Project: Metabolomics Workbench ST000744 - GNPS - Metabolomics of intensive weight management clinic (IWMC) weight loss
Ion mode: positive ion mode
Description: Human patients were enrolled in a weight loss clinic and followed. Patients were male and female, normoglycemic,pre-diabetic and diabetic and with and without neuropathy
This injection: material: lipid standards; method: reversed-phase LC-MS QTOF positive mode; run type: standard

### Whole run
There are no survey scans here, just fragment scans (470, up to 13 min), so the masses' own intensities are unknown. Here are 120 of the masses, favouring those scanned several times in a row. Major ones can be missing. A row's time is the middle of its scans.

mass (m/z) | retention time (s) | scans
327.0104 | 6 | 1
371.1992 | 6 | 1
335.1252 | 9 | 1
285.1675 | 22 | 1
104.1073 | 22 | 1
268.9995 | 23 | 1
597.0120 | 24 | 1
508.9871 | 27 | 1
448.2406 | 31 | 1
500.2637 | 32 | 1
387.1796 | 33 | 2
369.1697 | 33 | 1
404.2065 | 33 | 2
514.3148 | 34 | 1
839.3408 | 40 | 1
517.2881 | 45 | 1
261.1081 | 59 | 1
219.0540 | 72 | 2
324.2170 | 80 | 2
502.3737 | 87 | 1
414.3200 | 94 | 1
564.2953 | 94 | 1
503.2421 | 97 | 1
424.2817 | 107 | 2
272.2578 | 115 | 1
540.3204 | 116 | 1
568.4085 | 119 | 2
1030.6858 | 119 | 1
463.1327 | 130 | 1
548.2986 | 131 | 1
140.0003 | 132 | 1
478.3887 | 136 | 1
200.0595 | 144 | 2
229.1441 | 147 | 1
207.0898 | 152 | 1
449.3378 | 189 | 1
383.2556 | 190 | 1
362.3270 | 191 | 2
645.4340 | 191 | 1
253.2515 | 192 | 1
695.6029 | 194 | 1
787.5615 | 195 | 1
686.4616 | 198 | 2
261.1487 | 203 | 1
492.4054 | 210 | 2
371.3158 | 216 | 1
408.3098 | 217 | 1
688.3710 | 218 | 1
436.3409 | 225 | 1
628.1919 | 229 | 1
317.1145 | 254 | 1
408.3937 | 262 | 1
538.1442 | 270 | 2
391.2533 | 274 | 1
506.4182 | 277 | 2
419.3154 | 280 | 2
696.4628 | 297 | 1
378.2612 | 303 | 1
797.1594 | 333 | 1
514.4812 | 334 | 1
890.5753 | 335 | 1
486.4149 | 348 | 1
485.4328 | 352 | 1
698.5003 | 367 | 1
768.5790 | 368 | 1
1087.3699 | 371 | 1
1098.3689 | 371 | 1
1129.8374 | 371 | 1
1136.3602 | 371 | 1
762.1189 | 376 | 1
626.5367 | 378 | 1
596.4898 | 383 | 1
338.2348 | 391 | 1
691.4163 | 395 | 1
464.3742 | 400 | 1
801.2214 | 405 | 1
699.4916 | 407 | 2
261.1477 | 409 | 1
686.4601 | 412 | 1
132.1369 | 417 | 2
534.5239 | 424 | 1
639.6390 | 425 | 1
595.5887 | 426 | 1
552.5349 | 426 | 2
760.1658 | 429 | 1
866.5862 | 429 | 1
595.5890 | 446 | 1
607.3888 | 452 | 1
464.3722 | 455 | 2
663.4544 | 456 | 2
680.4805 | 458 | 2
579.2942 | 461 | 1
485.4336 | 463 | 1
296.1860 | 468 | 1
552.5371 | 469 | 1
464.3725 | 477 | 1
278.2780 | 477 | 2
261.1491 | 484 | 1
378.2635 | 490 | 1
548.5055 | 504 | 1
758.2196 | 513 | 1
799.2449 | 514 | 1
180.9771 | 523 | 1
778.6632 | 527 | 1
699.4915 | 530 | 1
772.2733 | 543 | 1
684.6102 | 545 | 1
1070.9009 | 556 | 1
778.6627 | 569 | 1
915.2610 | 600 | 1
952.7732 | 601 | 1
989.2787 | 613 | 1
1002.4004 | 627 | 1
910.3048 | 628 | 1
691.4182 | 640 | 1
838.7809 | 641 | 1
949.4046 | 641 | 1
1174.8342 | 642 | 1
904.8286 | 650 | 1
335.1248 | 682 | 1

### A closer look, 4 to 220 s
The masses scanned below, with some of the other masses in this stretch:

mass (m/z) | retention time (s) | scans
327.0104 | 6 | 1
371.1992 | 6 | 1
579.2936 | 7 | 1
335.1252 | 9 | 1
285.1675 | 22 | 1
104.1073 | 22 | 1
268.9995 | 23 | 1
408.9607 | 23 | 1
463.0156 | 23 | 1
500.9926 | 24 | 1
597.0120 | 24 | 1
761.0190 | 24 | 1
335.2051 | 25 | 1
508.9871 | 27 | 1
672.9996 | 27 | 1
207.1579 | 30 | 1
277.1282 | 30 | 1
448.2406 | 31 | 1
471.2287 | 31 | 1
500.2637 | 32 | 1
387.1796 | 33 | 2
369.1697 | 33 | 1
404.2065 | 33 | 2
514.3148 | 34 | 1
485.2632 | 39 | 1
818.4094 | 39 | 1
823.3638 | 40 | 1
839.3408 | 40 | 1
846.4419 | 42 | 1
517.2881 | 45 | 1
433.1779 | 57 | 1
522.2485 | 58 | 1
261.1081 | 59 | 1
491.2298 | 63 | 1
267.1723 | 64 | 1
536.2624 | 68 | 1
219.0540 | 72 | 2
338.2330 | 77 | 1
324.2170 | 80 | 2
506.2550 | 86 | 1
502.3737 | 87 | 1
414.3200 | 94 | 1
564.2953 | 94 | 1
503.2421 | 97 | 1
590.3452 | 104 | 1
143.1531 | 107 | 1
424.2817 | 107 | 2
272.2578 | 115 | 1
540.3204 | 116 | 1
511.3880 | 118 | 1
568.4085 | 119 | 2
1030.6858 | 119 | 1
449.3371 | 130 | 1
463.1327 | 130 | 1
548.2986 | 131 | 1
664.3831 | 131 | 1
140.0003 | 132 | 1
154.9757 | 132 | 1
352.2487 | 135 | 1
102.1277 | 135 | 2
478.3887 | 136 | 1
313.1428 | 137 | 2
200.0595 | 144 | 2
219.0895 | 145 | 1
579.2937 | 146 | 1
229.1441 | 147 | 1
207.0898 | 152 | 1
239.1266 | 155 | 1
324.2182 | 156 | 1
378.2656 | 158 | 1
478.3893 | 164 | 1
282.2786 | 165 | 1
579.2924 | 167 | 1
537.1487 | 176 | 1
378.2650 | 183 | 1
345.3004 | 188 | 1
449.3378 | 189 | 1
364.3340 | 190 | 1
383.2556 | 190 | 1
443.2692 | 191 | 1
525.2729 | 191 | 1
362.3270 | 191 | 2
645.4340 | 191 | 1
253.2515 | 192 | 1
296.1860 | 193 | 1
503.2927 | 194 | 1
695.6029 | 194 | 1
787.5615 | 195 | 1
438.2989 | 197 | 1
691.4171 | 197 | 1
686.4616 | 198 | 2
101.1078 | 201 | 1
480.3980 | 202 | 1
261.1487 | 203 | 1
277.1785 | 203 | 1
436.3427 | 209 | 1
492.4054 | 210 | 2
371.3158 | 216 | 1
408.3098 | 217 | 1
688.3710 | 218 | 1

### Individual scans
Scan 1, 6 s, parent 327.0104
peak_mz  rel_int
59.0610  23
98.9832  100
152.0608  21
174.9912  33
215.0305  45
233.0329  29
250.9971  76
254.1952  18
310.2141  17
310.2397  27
Best ion formula, uncertain: C9H19Cl3O4P+. This scan alone may not settle the call.

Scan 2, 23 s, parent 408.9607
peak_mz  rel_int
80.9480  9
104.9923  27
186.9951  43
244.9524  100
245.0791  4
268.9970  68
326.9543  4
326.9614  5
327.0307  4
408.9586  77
Reads as salt cluster ion (C8H12O8ClNa6+). Estimated probability 0.92.

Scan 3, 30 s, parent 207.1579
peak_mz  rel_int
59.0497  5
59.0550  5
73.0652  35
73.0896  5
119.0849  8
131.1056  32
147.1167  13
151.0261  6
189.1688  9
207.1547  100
Small ions: 59.0497 C3H7O+.

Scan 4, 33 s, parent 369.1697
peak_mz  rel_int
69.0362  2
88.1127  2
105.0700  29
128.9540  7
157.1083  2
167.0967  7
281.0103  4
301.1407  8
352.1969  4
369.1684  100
The ion is C22H25O5+. Another ion of the same compound would help confirm this. Estimated probability 0.95.
Fragment ions:
  369.1684 = C22H25O5+ precursor
  301.1407 = C18H21O4+
  105.0700 = C8H9+

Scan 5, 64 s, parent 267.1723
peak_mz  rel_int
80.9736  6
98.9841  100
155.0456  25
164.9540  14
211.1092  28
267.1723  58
[M+H]+ of C12H27O4P: Tributyl phosphate, CCCCOP(=O)(OCCCC)OCCCC. Estimated probability 0.92. Class: Organic phosphoric acids and derivatives.
Fragment ions:
  267.1723 = C12H28O4P+ precursor
  211.1092 = C8H20O4P+ (piece *OP(=O)(OCCCC)OCCCC)
  155.0456 = C4H12O4P+
  98.9841 = H4O4P+
  80.9736 = H2O3P+
Possible structures for C12H27O4P [M+H]+ (probability):
  Tributyl phosphate, CCCCOP(=O)(OCCCC)OCCCC: 92%
  other: 8%

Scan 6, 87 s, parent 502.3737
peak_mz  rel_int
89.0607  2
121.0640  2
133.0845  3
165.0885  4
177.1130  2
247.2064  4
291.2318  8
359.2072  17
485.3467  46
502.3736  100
C27H52NO7+; most likely C27H48O7 as [M+NH4]+. No structure assigned. Estimated probability 0.90.
Fragment ions:
  502.3736 = C27H52NO7+ precursor
  485.3467 = C27H49O7+
  359.2072 = C18H31O7+
  247.2064 = C17H27O+
  121.0640 = C8H9O+
Possible structures for C27H48O7 [M+NH4]+ (probability):
  CCCCCCC(C)(C)c1ccc(OCCOCCOCCOCCOCCOCCO)cc1: 13%
  CCCCCCCCCc1ccc(OCCOCCOCCOCCOCCOCCO)cc1: 12%
  other: 75%

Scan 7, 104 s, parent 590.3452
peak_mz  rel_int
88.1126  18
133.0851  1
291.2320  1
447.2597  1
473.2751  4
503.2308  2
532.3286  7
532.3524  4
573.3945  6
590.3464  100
Best ion formula, uncertain: C27H54NNaO9P+. Another ion of the same compound would help confirm this. Estimated probability 0.62.
Fragment ions:
  590.3464 = C27H54NNaO9P+ precursor
  291.2320 = C19H31O2+
  133.0851 = C6H13O3+
  88.1126 = C5H14N+

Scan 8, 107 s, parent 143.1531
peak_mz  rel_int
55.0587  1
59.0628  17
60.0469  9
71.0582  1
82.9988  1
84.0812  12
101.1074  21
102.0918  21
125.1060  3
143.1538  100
C8H19N2+; most likely C8H18N2 as [M+H]+. No structure assigned.

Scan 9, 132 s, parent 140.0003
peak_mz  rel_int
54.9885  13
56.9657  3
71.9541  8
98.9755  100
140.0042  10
Reads as inorganic or metal-containing ion. Estimated probability 0.80.

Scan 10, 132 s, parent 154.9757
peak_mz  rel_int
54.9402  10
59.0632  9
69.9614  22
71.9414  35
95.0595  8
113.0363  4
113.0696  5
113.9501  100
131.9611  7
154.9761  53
Reads as inorganic or metal-containing ion. Estimated probability 0.80.

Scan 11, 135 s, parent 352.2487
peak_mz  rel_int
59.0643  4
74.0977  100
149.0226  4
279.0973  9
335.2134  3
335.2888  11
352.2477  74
Small ions: 74.0977 C4H12N+. Ranked ion formulas (unconfirmed): C20H34NO4+ 0.65.

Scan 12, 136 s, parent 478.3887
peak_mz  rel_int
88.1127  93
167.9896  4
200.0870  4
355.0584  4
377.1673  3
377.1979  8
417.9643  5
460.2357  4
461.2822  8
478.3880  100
The ion is C29H52NO4+. This scan alone may not settle the call. Estimated probability 0.95.
Fragment ions:
  478.3880 = C29H52NO4+ precursor
  88.1127 = C5H14N+

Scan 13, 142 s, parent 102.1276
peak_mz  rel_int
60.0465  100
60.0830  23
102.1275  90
Best ion formula, uncertain: C6H16N+.

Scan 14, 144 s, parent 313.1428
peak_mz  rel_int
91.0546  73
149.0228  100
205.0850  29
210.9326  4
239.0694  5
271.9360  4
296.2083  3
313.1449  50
Likely Benzyl butyl phthalate, CCCCOC(=O)c1ccccc1C(=O)OCc1ccccc1 or a close isomer (C19H20O4, [M+H]+). Estimated probability 0.81. Class: Benzene and substituted derivatives.
Fragment ions:
  313.1449 = C19H21O4+ precursor
  239.0694 = C15H11O3+
  205.0850 = C12H13O3+
  149.0228 = C8H5O3+
  91.0546 = C7H7+
Possible structures for C19H20O4 [M+H]+ (probability):
  Benzyl butyl phthalate, CCCCOC(=O)c1ccccc1C(=O)OCc1ccccc1: 45%
  other: 55%

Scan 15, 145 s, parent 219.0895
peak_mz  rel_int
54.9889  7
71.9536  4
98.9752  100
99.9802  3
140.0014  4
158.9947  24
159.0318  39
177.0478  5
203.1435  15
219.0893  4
Reads as metal adduct ion. Estimated probability 0.71.

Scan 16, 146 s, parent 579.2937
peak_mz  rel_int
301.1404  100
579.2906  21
The ion is C32H44NaO8+. This scan alone may not settle the call. Estimated probability 0.94.

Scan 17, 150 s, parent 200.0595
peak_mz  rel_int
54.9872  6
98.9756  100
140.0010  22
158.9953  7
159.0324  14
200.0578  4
Reads as calcium adduct ion (CaC7H14NO3+). Estimated probability 0.58.

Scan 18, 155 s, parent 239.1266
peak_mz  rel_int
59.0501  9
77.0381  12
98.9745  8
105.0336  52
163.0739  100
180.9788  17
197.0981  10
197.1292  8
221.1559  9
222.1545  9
Small ions: 59.0501 C3H7O+. Ranked ion formulas (unconfirmed): C13H19O4+ 0.25.

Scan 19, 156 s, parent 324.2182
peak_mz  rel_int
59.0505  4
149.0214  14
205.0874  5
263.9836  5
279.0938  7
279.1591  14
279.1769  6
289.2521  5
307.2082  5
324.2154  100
Best ion formula, uncertain: C18H30NO4+. This scan alone may not settle the call.

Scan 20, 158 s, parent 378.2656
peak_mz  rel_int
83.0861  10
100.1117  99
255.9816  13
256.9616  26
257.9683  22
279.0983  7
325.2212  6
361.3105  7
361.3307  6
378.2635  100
C22H36NO4+; most likely C22H35NO4 as [M+H]+. No structure assigned. Estimated probability 0.79. Class: Benzene and substituted derivatives.
Fragment ions:
  378.2635 = C22H36NO4+ precursor
  100.1117 = C6H14N+
  83.0861 = C6H11+

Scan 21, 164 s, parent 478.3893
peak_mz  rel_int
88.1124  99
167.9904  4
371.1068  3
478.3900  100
Best ion formula, uncertain: C29H52NO4+. This scan alone may not settle the call. Estimated probability 0.86.
Fragment ions:
  478.3900 = C29H52NO4+ precursor
  88.1124 = C5H14N+

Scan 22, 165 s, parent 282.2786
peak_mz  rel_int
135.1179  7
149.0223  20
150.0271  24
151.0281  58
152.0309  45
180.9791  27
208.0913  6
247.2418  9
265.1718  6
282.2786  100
Best ion formula, uncertain: C18H36NO+. This scan alone may not settle the call. Some main peaks are unassigned, so the spectrum may be mixed.

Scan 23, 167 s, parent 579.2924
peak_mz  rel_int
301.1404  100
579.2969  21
The ion is C32H44NaO8+. This scan alone may not settle the call. Estimated probability 0.94.

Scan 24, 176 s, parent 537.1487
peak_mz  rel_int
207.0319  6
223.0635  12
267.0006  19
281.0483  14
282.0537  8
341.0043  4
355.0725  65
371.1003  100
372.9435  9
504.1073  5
Ranked ion formulas (unconfirmed): C18H33O16S+ 0.16.

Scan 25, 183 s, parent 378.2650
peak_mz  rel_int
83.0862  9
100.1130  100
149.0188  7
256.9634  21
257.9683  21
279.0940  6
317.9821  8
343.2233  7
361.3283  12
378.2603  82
Best ion formula, uncertain: C22H36NO4+. This scan alone may not settle the call. Estimated probability 0.82.
Fragment ions:
  378.2603 = C22H36NO4+ precursor
  343.2233 = C22H31O3+
  100.1130 = C6H14N+
  83.0862 = C6H11+

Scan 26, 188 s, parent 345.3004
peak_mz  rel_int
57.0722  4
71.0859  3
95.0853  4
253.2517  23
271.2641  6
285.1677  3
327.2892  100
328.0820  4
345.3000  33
The ion is C20H41O4+. Estimated probability 1.00. Class: Glycerolipids.
Fragment ions:
  345.3000 = C20H41O4+ precursor
  327.2892 = C20H39O3+
  271.2641 = C17H35O2+
  253.2517 = C17H33O+
  95.0853 = C7H11+

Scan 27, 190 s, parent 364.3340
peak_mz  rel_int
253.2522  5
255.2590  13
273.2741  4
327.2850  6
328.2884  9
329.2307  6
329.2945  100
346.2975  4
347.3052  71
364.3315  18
Neutral losses: NH3 to 347.3052, H2O + NH3 to 329.2945. Ranked ion formulas (unconfirmed): C22H42N3O+ 0.85. If right, neutral C22H41N3O, [M+H]+. Assuming C22H42N3O+: assigned ions: 347.3052 C22H39N2O+, 329.2945 C22H37N2+, 253.2522 C17H33O+.

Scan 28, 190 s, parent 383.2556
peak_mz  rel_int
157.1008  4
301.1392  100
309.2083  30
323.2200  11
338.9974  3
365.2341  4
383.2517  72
The ion is C20H40KO4+. Another ion of the same compound would help confirm this.

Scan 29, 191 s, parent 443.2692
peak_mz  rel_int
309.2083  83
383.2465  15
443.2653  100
Neutral losses: C2H4O2 to 383.2465. Ranked ion formulas (unconfirmed): C21H39N4O4S+ 0.12.

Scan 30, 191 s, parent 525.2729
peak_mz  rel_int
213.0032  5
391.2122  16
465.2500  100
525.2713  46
Neutral losses: C2H4O2 to 465.2500. Ranked ion formulas (unconfirmed): C24H47O8P2+ 0.08.

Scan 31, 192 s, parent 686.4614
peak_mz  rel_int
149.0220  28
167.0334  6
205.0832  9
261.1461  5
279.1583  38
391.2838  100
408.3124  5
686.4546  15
Best ion formula, uncertain: C40H64NO8+. Another ion of the same compound would help confirm this. Estimated probability 0.64.
Fragment ions:
  686.4546 = C40H64NO8+ precursor
  408.3124 = C24H42NO4+
  391.2838 = C24H39O4+
  279.1583 = C16H23O4+
  261.1461 = C16H21O3+
  167.0334 = C8H7O4+
  149.0220 = C8H5O3+

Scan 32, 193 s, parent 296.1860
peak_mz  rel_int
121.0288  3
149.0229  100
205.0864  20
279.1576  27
Likely Dibutyl phthalate, CCCCOC(=O)c1ccccc1C(=O)OCCCC or a close isomer (C16H22O4, [M+NH4]+). Estimated probability 0.84. Class: Benzene and substituted derivatives. This scan alone may not settle the call.
Fragment ions:
  279.1576 = C16H23O4+
  149.0229 = C8H5O3+

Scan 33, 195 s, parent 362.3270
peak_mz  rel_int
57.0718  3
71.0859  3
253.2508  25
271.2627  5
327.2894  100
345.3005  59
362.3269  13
Probably MG 17:0, C20H40O4, as [M+NH4]+. Estimated probability 0.83.
Fragment ions:
  362.3269 = C20H44NO4+ precursor
  345.3005 = C20H41O4+
  327.2894 = C20H39O3+
  271.2627 = C17H35O2+
  253.2508 = C17H33O+

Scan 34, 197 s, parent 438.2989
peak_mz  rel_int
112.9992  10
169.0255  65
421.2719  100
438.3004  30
Neutral losses: NH3 to 421.2719. Ranked ion formulas (unconfirmed): C21H45NO6P+ 0.54. Assuming C21H45NO6P+: peaks explained: 421.2719 C21H42O6P+, 169.0255 C4H10O5P+, 112.9992 CH6O4P+.

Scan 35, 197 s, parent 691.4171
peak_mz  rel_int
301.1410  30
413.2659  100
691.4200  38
Best ion formula, uncertain: C40H60NaO8+. This scan alone may not settle the call. Estimated probability 0.89.

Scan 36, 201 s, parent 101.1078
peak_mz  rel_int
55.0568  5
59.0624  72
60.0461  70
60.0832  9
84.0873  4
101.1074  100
C5H13N2+; most likely C5H12N2 as [M+H]+. No structure assigned. Some main peaks are unassigned, so the spectrum may be mixed.

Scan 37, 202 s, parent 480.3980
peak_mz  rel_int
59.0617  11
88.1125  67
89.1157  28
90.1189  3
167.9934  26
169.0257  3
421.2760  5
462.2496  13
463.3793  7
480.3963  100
Small ions: 88.1125 C5H14N+, 59.0617 C2H7N2+.

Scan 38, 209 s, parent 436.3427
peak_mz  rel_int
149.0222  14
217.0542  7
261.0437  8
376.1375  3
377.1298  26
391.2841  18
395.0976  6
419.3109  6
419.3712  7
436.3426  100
The ion is C26H46NO4+. This scan alone may not settle the call.

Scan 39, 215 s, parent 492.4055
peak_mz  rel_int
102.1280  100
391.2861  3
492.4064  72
Best ion formula, uncertain: C30H54NO4+. Estimated probability 0.81.

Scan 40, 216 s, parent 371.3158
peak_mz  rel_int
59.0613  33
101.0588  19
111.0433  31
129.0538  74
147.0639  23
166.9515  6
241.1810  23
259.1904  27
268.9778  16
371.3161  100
Tentatively Di(2-ethylhexyl) adipate, CCCCC(CC)COC(=O)CCCCC(=O)OCC(CC)CCCC (C22H42O4, [M+H]+). Estimated probability 0.56. Class: Fatty Acyls.
Fragment ions:
  371.3161 = C22H43O4+ precursor
  259.1904 = C14H27O4+
  241.1810 = C14H25O3+
  147.0639 = C6H11O4+
  129.0538 = C6H9O3+
  111.0433 = C6H7O2+
  101.0588 = C5H9O2+
Possible structures for C22H42O4 [M+H]+ (probability):
  Di(2-ethylhexyl) adipate, CCCCC(CC)COC(=O)CCCCC(=O)OCC(CC)CCCC: 56%
  Dioctyl adipate, CCCCCCCCOC(=O)CCCCC(=O)OCCCCCCCC: 12%
  bis(6-methylheptyl) hexanedioate, CC(C)CCCCCOC(=O)CCCCC(=O)OCCCCCC(C)C: 4%
  other: 28%

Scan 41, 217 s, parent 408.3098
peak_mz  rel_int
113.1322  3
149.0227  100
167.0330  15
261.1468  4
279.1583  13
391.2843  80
C24H42NO4+; most likely C24H38O4 as [M+NH4]+. No structure assigned. Estimated probability 0.87. Class: Benzene and substituted derivatives.
Fragment ions:
  391.2843 = C24H39O4+
  279.1583 = C16H23O4+
  167.0330 = C8H7O4+
  149.0227 = C8H5O3+

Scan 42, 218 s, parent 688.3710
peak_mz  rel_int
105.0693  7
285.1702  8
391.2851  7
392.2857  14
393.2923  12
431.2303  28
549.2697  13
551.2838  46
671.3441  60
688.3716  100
Neutral losses: NH3 to 671.3441.

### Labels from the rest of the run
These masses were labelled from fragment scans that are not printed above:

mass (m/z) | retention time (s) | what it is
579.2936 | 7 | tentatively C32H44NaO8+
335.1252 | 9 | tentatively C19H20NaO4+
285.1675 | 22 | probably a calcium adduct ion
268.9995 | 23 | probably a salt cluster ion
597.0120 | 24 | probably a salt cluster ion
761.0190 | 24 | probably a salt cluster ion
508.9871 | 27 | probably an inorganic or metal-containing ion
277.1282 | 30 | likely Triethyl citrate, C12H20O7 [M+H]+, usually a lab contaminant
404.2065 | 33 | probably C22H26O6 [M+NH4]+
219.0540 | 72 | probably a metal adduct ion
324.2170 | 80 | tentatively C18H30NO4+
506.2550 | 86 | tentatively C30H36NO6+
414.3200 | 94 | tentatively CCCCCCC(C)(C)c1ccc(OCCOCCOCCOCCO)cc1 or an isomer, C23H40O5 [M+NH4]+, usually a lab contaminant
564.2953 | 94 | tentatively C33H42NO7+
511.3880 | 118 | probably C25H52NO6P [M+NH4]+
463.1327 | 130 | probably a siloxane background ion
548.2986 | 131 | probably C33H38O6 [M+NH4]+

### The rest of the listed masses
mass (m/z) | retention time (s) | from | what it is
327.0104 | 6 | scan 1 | tentatively C9H19Cl3O4P+
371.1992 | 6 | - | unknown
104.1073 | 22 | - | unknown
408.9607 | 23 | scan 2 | probably a salt cluster ion
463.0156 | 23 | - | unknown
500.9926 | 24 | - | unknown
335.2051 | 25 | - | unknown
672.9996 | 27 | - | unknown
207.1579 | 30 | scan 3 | unknown
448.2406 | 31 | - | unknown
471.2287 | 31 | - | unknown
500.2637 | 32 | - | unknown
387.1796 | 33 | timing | probably [M+H]+ of the molecule that gives 404.2065 (C22H26O6)
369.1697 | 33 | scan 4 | probably C22H25O5+
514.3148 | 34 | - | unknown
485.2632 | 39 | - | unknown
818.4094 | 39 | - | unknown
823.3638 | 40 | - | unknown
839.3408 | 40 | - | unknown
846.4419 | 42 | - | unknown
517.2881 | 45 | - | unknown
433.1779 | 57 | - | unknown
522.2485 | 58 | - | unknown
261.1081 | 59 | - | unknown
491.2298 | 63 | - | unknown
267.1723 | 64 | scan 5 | Tributyl phosphate, C12H27O4P [M+H]+, usually a lab contaminant
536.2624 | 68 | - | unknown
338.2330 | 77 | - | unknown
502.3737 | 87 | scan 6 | probably C27H48O7 [M+NH4]+
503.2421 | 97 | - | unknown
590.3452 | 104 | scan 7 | tentatively C27H54NNaO9P+
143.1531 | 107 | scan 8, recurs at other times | probably C8H18N2 [M+H]+ (perhaps background, or a peak's tail)
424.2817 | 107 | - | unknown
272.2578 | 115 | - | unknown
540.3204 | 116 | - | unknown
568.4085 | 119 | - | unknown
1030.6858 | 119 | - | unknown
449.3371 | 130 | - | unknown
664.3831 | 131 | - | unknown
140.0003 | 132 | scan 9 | probably an inorganic or metal-containing ion
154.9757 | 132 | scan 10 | probably an inorganic or metal-containing ion
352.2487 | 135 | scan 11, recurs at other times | unknown (perhaps background, or a peak's tail)
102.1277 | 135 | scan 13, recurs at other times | tentatively C6H16N+ (perhaps background, or a peak's tail)
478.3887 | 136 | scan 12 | probably C29H52NO4+
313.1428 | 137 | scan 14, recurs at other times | likely Benzyl butyl phthalate or an isomer, C19H20O4 [M+H]+, usually a lab contaminant (perhaps background, or a peak's tail)
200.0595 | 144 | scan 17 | probably a calcium adduct ion
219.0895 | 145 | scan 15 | probably a metal adduct ion
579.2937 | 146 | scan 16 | probably C32H44NaO8+
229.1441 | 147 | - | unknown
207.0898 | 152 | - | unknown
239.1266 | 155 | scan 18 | unknown
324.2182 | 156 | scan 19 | tentatively C18H30NO4+
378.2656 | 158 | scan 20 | probably C22H35NO4 [M+H]+
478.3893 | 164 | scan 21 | tentatively C29H52NO4+
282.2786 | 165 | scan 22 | tentatively C18H36NO+ (the spectrum may be mixed)
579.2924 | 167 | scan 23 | probably C32H44NaO8+
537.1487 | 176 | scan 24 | unknown
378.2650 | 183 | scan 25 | tentatively C22H36NO4+
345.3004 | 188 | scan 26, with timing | probably [M+H]+ of the molecule that gives 362.3270 (likely MG 17:0)
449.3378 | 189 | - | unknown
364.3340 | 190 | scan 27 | unknown
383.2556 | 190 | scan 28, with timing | probably [M+K]+ of the molecule that gives 362.3270 (likely MG 17:0)
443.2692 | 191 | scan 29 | unknown
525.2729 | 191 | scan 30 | unknown
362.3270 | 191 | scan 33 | likely MG 17:0, C20H40O4 [M+NH4]+
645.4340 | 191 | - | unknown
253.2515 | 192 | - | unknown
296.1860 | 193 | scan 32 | likely Dibutyl phthalate or an isomer, C16H22O4 [M+NH4]+, usually a lab contaminant
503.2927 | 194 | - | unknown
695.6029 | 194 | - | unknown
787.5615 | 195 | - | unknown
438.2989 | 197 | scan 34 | unknown
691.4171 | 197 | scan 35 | tentatively C40H60NaO8+
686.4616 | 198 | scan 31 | tentatively C40H64NO8+
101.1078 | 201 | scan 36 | probably C5H12N2 [M+H]+ (the spectrum may be mixed)
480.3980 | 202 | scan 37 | unknown
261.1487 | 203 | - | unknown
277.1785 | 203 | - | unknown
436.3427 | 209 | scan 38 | probably C26H46NO4+
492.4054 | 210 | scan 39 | tentatively C30H54NO4+
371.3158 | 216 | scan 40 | tentatively Di(2-ethylhexyl) adipate, C22H42O4 [M+H]+, usually a lab contaminant
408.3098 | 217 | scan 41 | probably C24H38O4 [M+NH4]+
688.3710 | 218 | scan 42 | unknown

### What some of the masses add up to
- At 33 s, 2 masses probably come from one molecule, C22H26O6: 404.2065 [M+NH4]+ and 387.1796 [M+H]+.
- At 191 s, 3 masses probably come from one molecule, likely MG 17:0 (C20H40O4): 362.3270 [M+NH4]+, 345.3004 [M+H]+ and 383.2556 [M+K]+.